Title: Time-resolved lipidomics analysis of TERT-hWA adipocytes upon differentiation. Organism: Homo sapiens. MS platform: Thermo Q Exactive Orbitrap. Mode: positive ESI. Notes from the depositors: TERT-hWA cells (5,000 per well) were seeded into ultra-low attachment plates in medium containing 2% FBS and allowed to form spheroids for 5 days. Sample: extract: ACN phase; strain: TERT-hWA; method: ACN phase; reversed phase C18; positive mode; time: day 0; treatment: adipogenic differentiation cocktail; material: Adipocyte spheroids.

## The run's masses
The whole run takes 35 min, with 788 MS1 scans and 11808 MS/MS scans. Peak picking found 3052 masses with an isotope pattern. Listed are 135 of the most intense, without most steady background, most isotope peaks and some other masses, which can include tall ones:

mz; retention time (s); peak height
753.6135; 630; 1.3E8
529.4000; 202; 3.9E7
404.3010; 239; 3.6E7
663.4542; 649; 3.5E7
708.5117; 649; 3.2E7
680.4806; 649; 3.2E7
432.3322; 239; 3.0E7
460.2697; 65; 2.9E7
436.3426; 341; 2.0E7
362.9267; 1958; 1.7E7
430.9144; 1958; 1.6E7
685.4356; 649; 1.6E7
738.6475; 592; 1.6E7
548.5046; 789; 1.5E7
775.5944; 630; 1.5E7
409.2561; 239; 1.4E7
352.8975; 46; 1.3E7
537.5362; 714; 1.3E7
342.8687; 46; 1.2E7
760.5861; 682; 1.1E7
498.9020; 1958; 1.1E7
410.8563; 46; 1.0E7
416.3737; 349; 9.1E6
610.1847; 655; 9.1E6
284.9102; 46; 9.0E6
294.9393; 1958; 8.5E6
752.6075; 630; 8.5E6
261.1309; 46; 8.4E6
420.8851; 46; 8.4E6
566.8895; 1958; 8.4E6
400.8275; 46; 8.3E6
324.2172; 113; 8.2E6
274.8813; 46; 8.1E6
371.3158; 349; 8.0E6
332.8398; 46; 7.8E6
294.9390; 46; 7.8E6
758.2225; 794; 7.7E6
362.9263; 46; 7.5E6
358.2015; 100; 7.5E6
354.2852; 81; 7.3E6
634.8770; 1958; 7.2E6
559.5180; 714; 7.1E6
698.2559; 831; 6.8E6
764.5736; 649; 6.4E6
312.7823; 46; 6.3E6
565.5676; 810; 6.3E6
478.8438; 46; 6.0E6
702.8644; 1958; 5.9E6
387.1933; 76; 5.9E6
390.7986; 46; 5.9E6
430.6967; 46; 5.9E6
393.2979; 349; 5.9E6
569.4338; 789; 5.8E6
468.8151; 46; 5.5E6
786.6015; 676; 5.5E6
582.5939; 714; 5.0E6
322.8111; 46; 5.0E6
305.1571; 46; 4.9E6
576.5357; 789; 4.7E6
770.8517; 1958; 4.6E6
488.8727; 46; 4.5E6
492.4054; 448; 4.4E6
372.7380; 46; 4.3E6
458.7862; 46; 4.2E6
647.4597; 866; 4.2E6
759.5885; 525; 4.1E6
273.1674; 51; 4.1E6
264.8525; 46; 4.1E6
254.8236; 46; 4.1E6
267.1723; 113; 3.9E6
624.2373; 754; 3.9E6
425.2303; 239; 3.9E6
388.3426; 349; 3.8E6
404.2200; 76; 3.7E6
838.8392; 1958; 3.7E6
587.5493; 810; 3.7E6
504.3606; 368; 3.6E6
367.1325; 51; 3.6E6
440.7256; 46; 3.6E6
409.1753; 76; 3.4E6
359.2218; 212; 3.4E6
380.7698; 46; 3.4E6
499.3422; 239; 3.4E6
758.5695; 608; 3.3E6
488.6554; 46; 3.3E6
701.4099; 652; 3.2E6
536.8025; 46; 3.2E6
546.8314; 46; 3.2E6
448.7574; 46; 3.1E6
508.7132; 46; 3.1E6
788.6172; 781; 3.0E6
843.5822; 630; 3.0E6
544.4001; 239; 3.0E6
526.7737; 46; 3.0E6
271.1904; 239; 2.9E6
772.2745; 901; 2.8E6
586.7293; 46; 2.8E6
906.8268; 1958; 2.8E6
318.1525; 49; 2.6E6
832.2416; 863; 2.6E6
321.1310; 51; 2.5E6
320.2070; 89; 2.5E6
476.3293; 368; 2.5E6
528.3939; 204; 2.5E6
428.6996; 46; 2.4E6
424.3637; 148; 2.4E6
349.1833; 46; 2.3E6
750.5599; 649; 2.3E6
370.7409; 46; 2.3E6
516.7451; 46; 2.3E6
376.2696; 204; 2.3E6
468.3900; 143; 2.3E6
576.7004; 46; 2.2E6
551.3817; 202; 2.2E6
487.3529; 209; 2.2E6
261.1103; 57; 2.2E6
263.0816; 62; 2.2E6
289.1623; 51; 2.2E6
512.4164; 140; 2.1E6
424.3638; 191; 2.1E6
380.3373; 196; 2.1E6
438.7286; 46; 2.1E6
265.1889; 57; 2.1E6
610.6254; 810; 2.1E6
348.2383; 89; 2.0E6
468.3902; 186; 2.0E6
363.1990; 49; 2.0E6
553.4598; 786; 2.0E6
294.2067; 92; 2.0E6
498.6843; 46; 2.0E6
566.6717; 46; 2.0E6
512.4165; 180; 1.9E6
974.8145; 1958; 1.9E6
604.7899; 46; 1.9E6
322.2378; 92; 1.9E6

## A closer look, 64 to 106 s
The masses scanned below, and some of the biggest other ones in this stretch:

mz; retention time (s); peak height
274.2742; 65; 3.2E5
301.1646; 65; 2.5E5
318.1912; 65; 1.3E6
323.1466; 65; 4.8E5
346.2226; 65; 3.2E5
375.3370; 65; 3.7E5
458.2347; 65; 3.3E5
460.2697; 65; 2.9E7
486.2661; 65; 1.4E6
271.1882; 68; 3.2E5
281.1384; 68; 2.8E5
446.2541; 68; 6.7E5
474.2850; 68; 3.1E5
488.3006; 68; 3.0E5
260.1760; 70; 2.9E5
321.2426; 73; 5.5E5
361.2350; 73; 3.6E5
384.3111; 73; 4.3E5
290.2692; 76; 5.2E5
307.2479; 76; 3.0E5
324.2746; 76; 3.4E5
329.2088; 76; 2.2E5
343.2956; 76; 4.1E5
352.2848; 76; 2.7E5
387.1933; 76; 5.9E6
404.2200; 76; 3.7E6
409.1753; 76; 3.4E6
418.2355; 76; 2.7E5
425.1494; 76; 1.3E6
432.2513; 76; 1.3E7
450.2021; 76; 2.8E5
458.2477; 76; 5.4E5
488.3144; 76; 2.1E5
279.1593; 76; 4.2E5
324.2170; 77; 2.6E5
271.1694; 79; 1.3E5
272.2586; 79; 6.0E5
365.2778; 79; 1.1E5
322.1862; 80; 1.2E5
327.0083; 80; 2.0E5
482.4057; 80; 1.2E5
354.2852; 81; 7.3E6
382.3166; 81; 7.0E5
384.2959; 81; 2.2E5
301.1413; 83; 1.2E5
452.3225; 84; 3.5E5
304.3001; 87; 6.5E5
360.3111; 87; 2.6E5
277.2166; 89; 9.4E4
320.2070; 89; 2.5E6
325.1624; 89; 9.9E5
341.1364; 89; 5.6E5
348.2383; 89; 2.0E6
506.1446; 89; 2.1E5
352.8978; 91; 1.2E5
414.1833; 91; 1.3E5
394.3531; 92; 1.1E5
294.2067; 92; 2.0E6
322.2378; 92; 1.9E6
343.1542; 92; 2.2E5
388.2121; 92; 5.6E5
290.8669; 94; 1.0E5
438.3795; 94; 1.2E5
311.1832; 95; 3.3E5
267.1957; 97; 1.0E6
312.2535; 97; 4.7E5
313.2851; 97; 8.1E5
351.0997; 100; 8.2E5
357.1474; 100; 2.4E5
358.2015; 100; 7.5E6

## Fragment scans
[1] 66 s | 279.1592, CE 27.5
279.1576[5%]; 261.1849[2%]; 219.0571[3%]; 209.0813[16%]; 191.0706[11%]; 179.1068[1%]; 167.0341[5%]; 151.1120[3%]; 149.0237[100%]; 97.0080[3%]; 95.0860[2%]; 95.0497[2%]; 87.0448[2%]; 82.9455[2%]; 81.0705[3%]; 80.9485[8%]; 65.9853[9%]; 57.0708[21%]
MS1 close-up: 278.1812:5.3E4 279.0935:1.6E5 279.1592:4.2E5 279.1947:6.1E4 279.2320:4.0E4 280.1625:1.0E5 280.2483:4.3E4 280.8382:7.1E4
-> Likely formula C16H22O4 ([M+H]+, ion C16H23O4+).
Peak formulas, by exact mass: 279.1576: C16H23O4+ precursor | 209.0813: C11H13O4+ | 191.0706: C11H11O3+ | 167.0341: C8H7O4+ | 149.0237: C8H5O3+ | 57.0708: C4H9+
Structure candidates for C16H22O4 [M+H]+, most likely first: 0.06 2-O-pentan-2-yl 1-O-propyl benzene-1,2-dicarboxylate, CCCOC(=O)c1ccccc1C(=O)OC(C)CCC | 0.04 Dibutyl phthalate, CCCCOC(=O)c1ccccc1C(=O)OCCCC | 0.03 Diisobutyl phthalate, CC(C)COC(=O)c1ccccc1C(=O)OCC(C)C | 0.87 other

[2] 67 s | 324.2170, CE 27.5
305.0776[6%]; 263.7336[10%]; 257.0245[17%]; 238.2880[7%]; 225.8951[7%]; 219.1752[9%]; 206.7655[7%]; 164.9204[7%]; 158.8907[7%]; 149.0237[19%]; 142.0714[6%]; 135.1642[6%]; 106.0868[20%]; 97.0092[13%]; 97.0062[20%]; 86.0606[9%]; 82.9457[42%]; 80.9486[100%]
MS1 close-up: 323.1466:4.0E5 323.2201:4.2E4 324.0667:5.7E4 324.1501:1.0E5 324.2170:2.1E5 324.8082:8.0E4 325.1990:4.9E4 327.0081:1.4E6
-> Ion formula C18H30NO4+; adduct and structure open. A better scan would help confirm this. Much of the strong signal is not assigned to this ion.

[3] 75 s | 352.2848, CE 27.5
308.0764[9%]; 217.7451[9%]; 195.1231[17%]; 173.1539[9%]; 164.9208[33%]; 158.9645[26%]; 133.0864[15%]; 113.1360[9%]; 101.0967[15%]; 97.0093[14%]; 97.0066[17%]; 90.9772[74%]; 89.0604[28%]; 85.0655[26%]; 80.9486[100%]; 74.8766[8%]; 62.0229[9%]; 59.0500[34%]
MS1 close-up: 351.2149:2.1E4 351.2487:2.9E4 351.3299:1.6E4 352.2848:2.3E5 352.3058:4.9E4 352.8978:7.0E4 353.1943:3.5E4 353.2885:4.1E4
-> Fragments with one fitting formula: 173.1539 C10H21O2+, 133.0864 C6H13O3+, 101.0967 C6H13O+, 89.0604 C4H9O2+. No formula scored well. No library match.

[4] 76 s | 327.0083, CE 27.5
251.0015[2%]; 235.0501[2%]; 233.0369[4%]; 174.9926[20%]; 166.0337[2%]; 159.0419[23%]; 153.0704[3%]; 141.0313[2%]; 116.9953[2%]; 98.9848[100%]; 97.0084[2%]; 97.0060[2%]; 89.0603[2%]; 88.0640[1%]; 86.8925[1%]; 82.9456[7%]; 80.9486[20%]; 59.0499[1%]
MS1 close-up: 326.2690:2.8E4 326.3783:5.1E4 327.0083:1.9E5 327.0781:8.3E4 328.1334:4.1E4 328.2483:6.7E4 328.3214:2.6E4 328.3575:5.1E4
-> Tentative composition C9H19Cl3O4P+. The spectrum may be mixed.

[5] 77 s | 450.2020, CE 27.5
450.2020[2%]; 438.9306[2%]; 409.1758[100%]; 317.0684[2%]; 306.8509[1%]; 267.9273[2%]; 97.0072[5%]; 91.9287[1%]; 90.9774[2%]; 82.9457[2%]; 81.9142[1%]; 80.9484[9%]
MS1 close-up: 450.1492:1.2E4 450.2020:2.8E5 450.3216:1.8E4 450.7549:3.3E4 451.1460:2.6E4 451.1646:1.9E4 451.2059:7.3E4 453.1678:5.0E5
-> No formula scored well. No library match.

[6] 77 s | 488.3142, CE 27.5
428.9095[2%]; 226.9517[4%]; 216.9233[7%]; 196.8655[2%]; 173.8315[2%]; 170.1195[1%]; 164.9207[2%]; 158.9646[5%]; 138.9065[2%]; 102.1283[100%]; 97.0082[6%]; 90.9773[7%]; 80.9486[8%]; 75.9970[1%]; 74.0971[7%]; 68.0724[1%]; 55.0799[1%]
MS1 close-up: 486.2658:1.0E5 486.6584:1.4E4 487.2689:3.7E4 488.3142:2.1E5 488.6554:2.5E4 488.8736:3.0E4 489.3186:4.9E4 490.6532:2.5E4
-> Fragments with one fitting formula: 102.1283 C6H16N+. Tentative formulas, best first: C25H47NO6P+, score 0.19. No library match.

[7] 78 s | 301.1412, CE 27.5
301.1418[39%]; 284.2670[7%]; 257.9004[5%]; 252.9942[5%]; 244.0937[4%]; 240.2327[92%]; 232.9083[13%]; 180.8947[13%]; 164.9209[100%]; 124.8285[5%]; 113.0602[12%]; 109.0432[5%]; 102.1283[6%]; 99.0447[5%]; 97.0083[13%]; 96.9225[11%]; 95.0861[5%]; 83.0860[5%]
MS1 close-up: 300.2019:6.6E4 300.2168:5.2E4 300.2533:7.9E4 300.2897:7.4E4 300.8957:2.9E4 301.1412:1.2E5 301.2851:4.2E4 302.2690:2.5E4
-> Tentative composition C16H22NaO4+. A better scan would help confirm this. Much of the strong signal is not assigned to this ion. The spectrum may be mixed.

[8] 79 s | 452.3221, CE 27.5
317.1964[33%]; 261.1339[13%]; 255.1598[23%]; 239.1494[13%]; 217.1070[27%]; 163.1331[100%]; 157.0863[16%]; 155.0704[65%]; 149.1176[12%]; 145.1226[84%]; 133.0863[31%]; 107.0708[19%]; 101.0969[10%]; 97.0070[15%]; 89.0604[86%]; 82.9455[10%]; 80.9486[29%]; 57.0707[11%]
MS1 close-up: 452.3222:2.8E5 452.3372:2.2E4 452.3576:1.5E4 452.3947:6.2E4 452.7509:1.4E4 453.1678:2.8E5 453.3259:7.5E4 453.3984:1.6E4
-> Likely Bis[2-(2-butoxyethoxy)ethyl] hexandioate, CCCCOCCOCCOC(=O)CCCCC(=O)OCCOCCOCCCC (C22H42O8, [M+NH4]+).
Peak formulas, by exact mass: 239.1494: C10H23O6+ | 217.1070: C10H17O5+ | 163.1331: C8H19O3+ (*OCCOCCOCCCC) | 157.0863: C8H13O3+ | 155.0704: C8H11O3+ | 149.1176: C7H17O3+ | 145.1226: C8H17O2+ (*CCOCCOCCCC) | 133.0863: C6H13O3+ | 107.0708: C4H11O3+ | 101.0969: C6H13O+ (*CCOCCCC) | 89.0604: C4H9O2+ | 57.0707: C4H9+ (*CCCC)
Structure candidates for C22H42O8 [M+NH4]+, most likely first: 0.71 Bis[2-(2-butoxyethoxy)ethyl] hexandioate, CCCCOCCOCCOC(=O)CCCCC(=O)OCCOCCOCCCC | 0.29 other

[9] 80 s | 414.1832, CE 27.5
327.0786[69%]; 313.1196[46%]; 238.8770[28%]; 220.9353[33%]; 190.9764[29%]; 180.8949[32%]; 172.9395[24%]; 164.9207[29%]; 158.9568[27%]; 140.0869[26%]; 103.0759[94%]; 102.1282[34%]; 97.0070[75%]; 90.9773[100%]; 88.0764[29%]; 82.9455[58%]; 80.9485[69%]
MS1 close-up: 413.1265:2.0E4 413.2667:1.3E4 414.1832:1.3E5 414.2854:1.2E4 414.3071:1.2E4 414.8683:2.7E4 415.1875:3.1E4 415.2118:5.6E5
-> Fragments with one fitting formula: 103.0759 C5H11O2+, 102.1282 C6H16N+, 88.0764 C4H10NO+. No formula scored well. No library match.

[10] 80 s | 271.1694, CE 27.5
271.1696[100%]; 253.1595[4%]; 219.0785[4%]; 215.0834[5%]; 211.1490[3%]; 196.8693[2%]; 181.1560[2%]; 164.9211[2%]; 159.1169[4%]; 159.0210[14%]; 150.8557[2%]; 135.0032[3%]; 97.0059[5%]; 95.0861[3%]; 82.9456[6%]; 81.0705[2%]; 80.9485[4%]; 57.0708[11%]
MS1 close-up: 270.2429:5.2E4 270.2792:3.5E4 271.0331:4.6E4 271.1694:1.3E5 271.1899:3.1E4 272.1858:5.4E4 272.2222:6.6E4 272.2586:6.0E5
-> Tentative composition C18H23O2+. A better scan would help confirm this. The spectrum may be mixed.

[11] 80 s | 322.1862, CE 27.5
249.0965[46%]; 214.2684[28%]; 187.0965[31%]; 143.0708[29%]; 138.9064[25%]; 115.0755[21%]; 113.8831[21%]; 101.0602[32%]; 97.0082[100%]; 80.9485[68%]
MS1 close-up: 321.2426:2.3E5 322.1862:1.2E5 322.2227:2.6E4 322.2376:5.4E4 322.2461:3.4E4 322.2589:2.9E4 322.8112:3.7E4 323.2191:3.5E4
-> Fragments with one fitting formula: 143.0708 C7H11O3+, 115.0755 C6H11O2+, 101.0602 C5H9O2+. No formula scored well. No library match. The spectrum may be mixed.

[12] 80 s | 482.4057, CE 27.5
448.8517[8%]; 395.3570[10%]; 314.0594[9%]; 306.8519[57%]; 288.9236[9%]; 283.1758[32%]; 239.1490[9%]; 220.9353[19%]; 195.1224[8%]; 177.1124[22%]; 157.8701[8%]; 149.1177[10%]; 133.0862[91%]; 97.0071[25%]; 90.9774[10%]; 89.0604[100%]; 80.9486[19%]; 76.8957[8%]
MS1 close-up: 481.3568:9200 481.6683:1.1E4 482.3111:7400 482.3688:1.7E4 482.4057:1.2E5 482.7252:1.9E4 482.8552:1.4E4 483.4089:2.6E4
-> Likely formula C25H52O7 ([M+NH4]+, ion C25H56NO7+).
Peak formulas, by exact mass: 283.1758: C12H27O7+ | 239.1490: C10H23O6+ | 195.1224: C8H19O5+ | 149.1177: C7H17O3+
Structure candidates for C25H52O7 [M+NH4]+, most likely first: 0.29 CCCCCCCCCCCCCOCCOCCOCCOCCOCCOCCO | 0.04 CC(C)CCCCCCCCCCOCCOCCOCCOCCOCCOCCO | 0.04 CCCCCCCCCCCC(C)OCCOCCOCCOCCOCCOCCO (in silico) | 0.63 other

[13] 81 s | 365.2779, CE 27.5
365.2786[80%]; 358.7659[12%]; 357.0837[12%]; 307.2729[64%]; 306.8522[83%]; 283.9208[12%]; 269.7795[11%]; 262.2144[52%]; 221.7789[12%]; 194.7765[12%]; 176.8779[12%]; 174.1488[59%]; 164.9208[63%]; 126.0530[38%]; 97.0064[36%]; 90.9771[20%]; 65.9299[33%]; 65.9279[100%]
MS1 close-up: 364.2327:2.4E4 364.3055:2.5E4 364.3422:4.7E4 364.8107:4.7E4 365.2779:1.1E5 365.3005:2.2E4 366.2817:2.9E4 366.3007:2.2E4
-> Tentative composition C19H38N2NaO3+. Much of the strong signal is not assigned to this ion.

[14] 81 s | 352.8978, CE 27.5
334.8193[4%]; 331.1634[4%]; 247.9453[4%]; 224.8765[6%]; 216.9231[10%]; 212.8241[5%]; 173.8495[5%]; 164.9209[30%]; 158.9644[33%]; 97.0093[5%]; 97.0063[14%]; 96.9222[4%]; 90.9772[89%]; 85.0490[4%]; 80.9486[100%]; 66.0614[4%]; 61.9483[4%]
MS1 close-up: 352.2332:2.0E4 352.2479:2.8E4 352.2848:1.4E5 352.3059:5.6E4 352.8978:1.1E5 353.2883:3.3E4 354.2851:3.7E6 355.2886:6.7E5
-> Reads as inorganic or metal-containing ion.

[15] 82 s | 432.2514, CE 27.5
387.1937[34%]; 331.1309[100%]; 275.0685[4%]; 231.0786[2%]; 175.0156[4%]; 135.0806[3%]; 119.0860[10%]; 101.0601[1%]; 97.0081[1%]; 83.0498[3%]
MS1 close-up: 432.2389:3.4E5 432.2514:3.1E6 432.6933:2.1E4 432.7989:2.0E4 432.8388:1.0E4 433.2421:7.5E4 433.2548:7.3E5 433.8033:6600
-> Losses from the precursor: C2H7N to 387.1937. Tentative formulas, best first: C21H39NO6P+, score 0.85. The first would be C21H38NO6P as [M+H]+. Assuming C21H39NO6P+: assigned product ions: 387.1937 C19H32O6P+, 331.1309 C15H24O6P+, 275.0685 C11H16O6P+, 119.0860 C9H11+. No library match.

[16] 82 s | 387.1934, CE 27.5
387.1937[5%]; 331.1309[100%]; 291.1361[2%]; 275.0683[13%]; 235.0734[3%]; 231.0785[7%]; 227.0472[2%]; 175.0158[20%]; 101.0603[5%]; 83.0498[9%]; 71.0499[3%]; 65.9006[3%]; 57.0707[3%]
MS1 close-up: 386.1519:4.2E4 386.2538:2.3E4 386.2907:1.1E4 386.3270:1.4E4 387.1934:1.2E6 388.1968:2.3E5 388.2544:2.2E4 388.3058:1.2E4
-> Tentative composition C21H27N2O5+.

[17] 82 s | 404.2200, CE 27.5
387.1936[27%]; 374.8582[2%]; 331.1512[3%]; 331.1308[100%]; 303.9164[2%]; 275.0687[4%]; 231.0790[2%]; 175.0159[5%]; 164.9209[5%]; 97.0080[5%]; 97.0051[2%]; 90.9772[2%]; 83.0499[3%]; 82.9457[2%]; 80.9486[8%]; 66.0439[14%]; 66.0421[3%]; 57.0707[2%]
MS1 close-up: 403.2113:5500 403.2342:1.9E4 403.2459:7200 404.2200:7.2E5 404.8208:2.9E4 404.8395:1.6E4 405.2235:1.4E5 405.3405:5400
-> Appears at about the same time as scan 16, and the two masses fit one molecule, C21H26N2O5, as [M+H]+ there and [M+NH4]+ here. From this scan alone: Reads as metal adduct ion.

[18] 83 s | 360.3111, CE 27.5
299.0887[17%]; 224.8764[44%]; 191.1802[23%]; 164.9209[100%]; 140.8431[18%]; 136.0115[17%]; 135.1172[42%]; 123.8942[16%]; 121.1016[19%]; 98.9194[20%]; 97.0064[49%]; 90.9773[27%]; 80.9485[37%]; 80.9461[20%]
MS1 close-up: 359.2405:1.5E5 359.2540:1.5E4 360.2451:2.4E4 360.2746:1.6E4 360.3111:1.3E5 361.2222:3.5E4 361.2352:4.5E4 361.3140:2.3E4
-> Fragments with one fitting formula: 135.1172 C10H15+, 121.1016 C9H13+. No formula scored well. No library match.

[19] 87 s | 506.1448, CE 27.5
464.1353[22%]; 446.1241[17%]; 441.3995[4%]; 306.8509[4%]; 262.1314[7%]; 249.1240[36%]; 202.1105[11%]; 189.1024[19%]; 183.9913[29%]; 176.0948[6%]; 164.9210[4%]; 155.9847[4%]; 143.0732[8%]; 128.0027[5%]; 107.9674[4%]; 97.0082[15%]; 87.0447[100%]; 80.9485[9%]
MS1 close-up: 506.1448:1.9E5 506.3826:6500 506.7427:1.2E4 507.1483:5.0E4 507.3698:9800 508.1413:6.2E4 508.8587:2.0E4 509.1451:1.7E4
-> [M+H]+ of C22H24ClN5O7; best candidate, uncertain: CC(=O)Nc1cc(N(CCOC(C)=O)CCOC(C)=O)ccc1N=Nc1ccc([N+](=O)[O-])cc1Cl. Class: Benzene and substituted derivatives.
Peak formulas, by exact mass: 464.1353: C20H23ClN5O6+ | 446.1241: C20H21ClN5O5+ | 249.1240: C13H17N2O3+ | 202.1105: C9H17ClN3+ | 189.1024: C11H13N2O+ | 183.9913: C6H3ClN3O2+ | 176.0948: C7H15ClN3+ | 87.0447: C4H7O2+
Structure candidates for C22H24ClN5O7 [M+H]+, most likely first: 0.66 CC(=O)Nc1cc(N(CCOC(C)=O)CCOC(C)=O)ccc1N=Nc1ccc([N+](=O)[O-])cc1Cl | 0.34 other

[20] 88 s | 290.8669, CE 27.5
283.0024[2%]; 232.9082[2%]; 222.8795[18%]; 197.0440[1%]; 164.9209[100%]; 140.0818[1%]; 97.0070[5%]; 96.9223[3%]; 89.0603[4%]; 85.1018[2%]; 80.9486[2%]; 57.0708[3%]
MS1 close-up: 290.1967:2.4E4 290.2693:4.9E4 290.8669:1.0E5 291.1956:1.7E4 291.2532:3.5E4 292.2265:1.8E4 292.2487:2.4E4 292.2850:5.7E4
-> Reads as inorganic or metal-containing ion. The spectrum may be mixed.

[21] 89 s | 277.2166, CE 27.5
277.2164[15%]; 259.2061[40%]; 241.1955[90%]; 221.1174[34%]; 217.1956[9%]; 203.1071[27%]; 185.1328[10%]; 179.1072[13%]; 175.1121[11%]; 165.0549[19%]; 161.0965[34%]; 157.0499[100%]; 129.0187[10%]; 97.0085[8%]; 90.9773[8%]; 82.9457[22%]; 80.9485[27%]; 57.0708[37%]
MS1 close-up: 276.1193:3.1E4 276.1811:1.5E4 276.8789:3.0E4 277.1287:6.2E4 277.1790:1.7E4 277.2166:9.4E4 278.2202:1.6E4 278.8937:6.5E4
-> Likely formula C18H28O2 ([M+H]+, ion C18H29O2+). The spectrum may be mixed.

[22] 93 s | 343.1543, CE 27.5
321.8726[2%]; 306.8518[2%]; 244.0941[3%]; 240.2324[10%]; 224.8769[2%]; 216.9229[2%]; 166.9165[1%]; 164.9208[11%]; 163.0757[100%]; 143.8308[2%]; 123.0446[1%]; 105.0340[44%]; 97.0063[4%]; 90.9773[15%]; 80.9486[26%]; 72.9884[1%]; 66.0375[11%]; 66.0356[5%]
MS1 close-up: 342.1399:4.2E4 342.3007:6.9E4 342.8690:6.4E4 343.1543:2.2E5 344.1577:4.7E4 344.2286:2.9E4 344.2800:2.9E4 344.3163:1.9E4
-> Tentative formulas, best first: C20H23O5+, score 0.65. Assuming C20H23O5+: peaks explained: 163.0757 C10H11O2+, 105.0340 C7H5O+. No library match.

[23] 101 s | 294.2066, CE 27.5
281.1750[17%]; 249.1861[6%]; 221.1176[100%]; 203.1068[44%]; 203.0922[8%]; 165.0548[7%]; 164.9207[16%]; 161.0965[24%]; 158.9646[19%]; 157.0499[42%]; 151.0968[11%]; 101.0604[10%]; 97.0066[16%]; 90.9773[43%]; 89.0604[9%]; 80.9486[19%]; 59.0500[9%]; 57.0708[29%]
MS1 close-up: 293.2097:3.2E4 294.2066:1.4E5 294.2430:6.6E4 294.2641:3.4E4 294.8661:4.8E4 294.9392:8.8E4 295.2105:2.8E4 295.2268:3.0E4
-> Ion formula C17H28NO3+; adduct and structure open. Much of the strong signal is not assigned to this ion. The spectrum may be mixed.

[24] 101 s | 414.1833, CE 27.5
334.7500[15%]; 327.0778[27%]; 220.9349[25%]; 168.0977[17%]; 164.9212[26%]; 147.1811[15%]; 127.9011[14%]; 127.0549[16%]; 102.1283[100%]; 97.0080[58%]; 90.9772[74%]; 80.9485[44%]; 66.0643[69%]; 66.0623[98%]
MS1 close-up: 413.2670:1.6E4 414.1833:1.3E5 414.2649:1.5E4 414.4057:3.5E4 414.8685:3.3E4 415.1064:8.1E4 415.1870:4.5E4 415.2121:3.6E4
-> Fragments with one fitting formula: 127.0549 C10H7+, 102.1283 C6H16N+. No formula scored well. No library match.

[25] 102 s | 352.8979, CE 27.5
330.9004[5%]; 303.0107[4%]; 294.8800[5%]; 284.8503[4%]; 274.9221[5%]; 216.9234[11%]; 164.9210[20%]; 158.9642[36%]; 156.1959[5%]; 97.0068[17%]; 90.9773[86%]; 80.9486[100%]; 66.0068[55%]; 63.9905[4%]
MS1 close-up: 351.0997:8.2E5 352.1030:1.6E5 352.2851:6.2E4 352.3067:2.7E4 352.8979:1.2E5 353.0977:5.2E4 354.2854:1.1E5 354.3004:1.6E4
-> Reads as inorganic or metal-containing ion. The spectrum may be mixed.

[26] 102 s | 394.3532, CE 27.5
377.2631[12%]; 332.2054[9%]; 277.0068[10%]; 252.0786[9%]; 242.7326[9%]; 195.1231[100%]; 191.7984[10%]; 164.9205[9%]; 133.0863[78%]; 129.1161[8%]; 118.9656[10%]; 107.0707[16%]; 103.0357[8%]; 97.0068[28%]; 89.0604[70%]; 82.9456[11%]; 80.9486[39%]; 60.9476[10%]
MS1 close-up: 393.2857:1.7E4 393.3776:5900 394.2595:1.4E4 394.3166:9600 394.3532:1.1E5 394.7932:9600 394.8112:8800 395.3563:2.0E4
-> Likely formula C21H44O5 ([M+NH4]+, ion C21H48NO5+). A better scan would help confirm this.
Peak formulas, by exact mass: 195.1231: C8H19O5+ | 107.0707: C4H11O3+
Structure candidates for C21H44O5 [M+NH4]+, most likely first: 0.12 2-[2-[2-(2-tridecoxyethoxy)ethoxy]ethoxy]ethanol, CCCCCCCCCCCCCOCCOCCOCCOCCO | 0.06 2-[2-[2-(2-tridecan-7-yloxyethoxy)ethoxy]ethoxy]ethanol, CCCCCCC(CCCCCC)OCCOCCOCCOCCO | 0.04 CCCCCCCCCCCC(C)OCCOCCOCCOCCO (in silico) | 0.78 other

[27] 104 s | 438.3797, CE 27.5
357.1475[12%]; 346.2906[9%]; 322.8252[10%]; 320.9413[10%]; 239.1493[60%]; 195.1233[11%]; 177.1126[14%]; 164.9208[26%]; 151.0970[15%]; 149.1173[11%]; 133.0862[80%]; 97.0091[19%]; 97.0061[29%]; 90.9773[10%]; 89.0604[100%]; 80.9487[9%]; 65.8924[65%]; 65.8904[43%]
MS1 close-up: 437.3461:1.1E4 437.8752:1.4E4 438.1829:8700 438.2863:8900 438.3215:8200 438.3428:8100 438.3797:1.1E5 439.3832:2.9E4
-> Likely formula C23H48O6 ([M+NH4]+, ion C23H52NO6+). A better scan would help confirm this.
Peak formulas, by exact mass: 239.1493: C10H23O6+ | 195.1233: C8H19O5+ | 151.0970: C6H15O4+ | 149.1173: C7H17O3+
Structure candidates for C23H48O6 [M+NH4]+, most likely first: 0.25 2-[2-[2-[2-(2-tridecoxyethoxy)ethoxy]ethoxy]ethoxy]ethanol, CCCCCCCCCCCCCOCCOCCOCCOCCOCCO | 0.04 CCCCCCCCCCCC(C)OCCOCCOCCOCCOCCO (in silico) | 0.71 other

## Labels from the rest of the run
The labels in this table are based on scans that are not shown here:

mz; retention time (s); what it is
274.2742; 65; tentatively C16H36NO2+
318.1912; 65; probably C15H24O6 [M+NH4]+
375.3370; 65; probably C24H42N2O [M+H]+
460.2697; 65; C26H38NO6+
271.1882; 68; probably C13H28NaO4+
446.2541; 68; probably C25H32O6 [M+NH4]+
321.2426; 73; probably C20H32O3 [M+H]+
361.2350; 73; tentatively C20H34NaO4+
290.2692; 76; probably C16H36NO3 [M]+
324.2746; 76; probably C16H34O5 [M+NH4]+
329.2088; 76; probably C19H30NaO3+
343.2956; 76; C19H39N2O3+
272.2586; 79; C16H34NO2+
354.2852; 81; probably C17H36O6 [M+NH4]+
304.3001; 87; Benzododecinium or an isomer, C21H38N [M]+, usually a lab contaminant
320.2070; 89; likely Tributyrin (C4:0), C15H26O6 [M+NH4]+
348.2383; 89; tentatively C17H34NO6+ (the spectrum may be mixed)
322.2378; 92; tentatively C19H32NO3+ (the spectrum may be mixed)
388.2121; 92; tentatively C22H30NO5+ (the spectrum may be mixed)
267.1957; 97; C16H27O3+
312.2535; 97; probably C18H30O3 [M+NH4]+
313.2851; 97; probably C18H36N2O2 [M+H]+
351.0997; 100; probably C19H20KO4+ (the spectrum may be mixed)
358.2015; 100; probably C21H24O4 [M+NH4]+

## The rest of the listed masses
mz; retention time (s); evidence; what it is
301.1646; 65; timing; probably [M+H]+ of the molecule that gives 318.1912 (C15H24O6)
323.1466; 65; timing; probably [M+Na]+ of the molecule that gives 318.1912 (C15H24O6)
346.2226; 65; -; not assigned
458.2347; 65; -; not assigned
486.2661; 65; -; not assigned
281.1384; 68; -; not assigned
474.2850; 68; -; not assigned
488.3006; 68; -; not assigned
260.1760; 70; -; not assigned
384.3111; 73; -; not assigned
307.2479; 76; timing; probably [M+H]+ of the molecule that gives 324.2746 (C16H34O5)
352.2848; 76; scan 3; not assigned
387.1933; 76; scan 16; tentatively C21H27N2O5+, which with 409.1753, 404.2200 and 425.1494 fits [M+H]+ of C21H26N2O5
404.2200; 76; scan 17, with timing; probably [M+NH4]+ of the molecule that gives 387.1933 (tentatively C21H26N2O5)
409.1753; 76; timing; probably [M+Na]+ of the molecule that gives 387.1933 (tentatively C21H26N2O5)
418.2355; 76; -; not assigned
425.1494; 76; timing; probably [M+K]+ of the molecule that gives 387.1933 (tentatively C21H26N2O5)
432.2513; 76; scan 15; not assigned
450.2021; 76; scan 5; not assigned
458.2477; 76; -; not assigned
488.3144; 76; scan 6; not assigned
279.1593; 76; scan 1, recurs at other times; probably C16H22O4 [M+H]+ (perhaps background, or a peak's tail)
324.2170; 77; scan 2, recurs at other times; probably C18H30NO4+ (the spectrum may be mixed) (perhaps background, or a peak's tail)
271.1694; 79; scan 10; tentatively C18H23O2+ (the spectrum may be mixed)
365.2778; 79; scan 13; tentatively C19H38N2NaO3+ (the spectrum may be mixed)
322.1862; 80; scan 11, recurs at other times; not assigned (perhaps background, or a peak's tail)
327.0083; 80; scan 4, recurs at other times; tentatively C9H19Cl3O4P+ (the spectrum may be mixed) (perhaps background, or a peak's tail)
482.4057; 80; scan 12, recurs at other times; probably C25H52O7 [M+NH4]+ (perhaps background, or a peak's tail)
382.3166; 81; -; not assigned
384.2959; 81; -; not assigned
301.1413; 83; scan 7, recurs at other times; tentatively C16H22NaO4+ (the spectrum may be mixed) (perhaps background, or a peak's tail)
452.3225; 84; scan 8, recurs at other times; likely Bis[2-(2-butoxyethoxy)ethyl] hexandioate, C22H42O8 [M+NH4]+, usually a lab contaminant (perhaps background, or a peak's tail)
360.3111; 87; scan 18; not assigned
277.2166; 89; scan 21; probably C18H28O2 [M+H]+ (the spectrum may be mixed)
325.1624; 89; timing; probably [M+Na]+ of the molecule that gives 320.2070 (likely Tributyrin (C4:0))
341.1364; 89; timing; probably [M+K]+ of the molecule that gives 320.2070 (likely Tributyrin (C4:0))
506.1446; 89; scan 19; tentatively CC(=O)Nc1cc(N(CCOC(C)=O)CCOC(C)=O)ccc1N=Nc1ccc([N+](=O)[O-])cc1Cl, C22H24ClN5O7 [M+H]+, usually a lab contaminant
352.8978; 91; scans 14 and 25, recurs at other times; probably an inorganic or metal-containing ion (perhaps background, or a peak's tail)
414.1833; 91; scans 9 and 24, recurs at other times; not assigned (perhaps background, or a peak's tail)
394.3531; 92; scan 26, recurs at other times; probably C21H44O5 [M+NH4]+ (perhaps background, or a peak's tail)
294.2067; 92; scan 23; probably C17H28NO3+ (the spectrum may be mixed)
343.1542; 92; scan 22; not assigned
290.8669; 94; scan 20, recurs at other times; probably an inorganic or metal-containing ion (perhaps background, or a peak's tail)
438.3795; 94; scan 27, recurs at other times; probably C23H48O6 [M+NH4]+ (perhaps background, or a peak's tail)
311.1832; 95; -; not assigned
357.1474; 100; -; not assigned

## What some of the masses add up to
- At 65 s, 3 masses probably come from one molecule, C15H24O6: 318.1912 [M+NH4]+, 301.1646 [M+H]+ and 323.1466 [M+Na]+.
- At 76 s, 2 masses probably come from one molecule, C16H34O5: 324.2746 [M+NH4]+ and 307.2479 [M+H]+.
- At 76 s, 4 masses probably come from one molecule, C21H26N2O5: 387.1933 [M+H]+, 409.1753 [M+Na]+, 404.2200 [M+NH4]+ and 425.1494 [M+K]+.
- At 89 s, 3 masses probably come from one molecule, likely Tributyrin (C4:0) (C15H26O6): 320.2070 [M+NH4]+, 325.1624 [M+Na]+ and 341.1364 [M+K]+.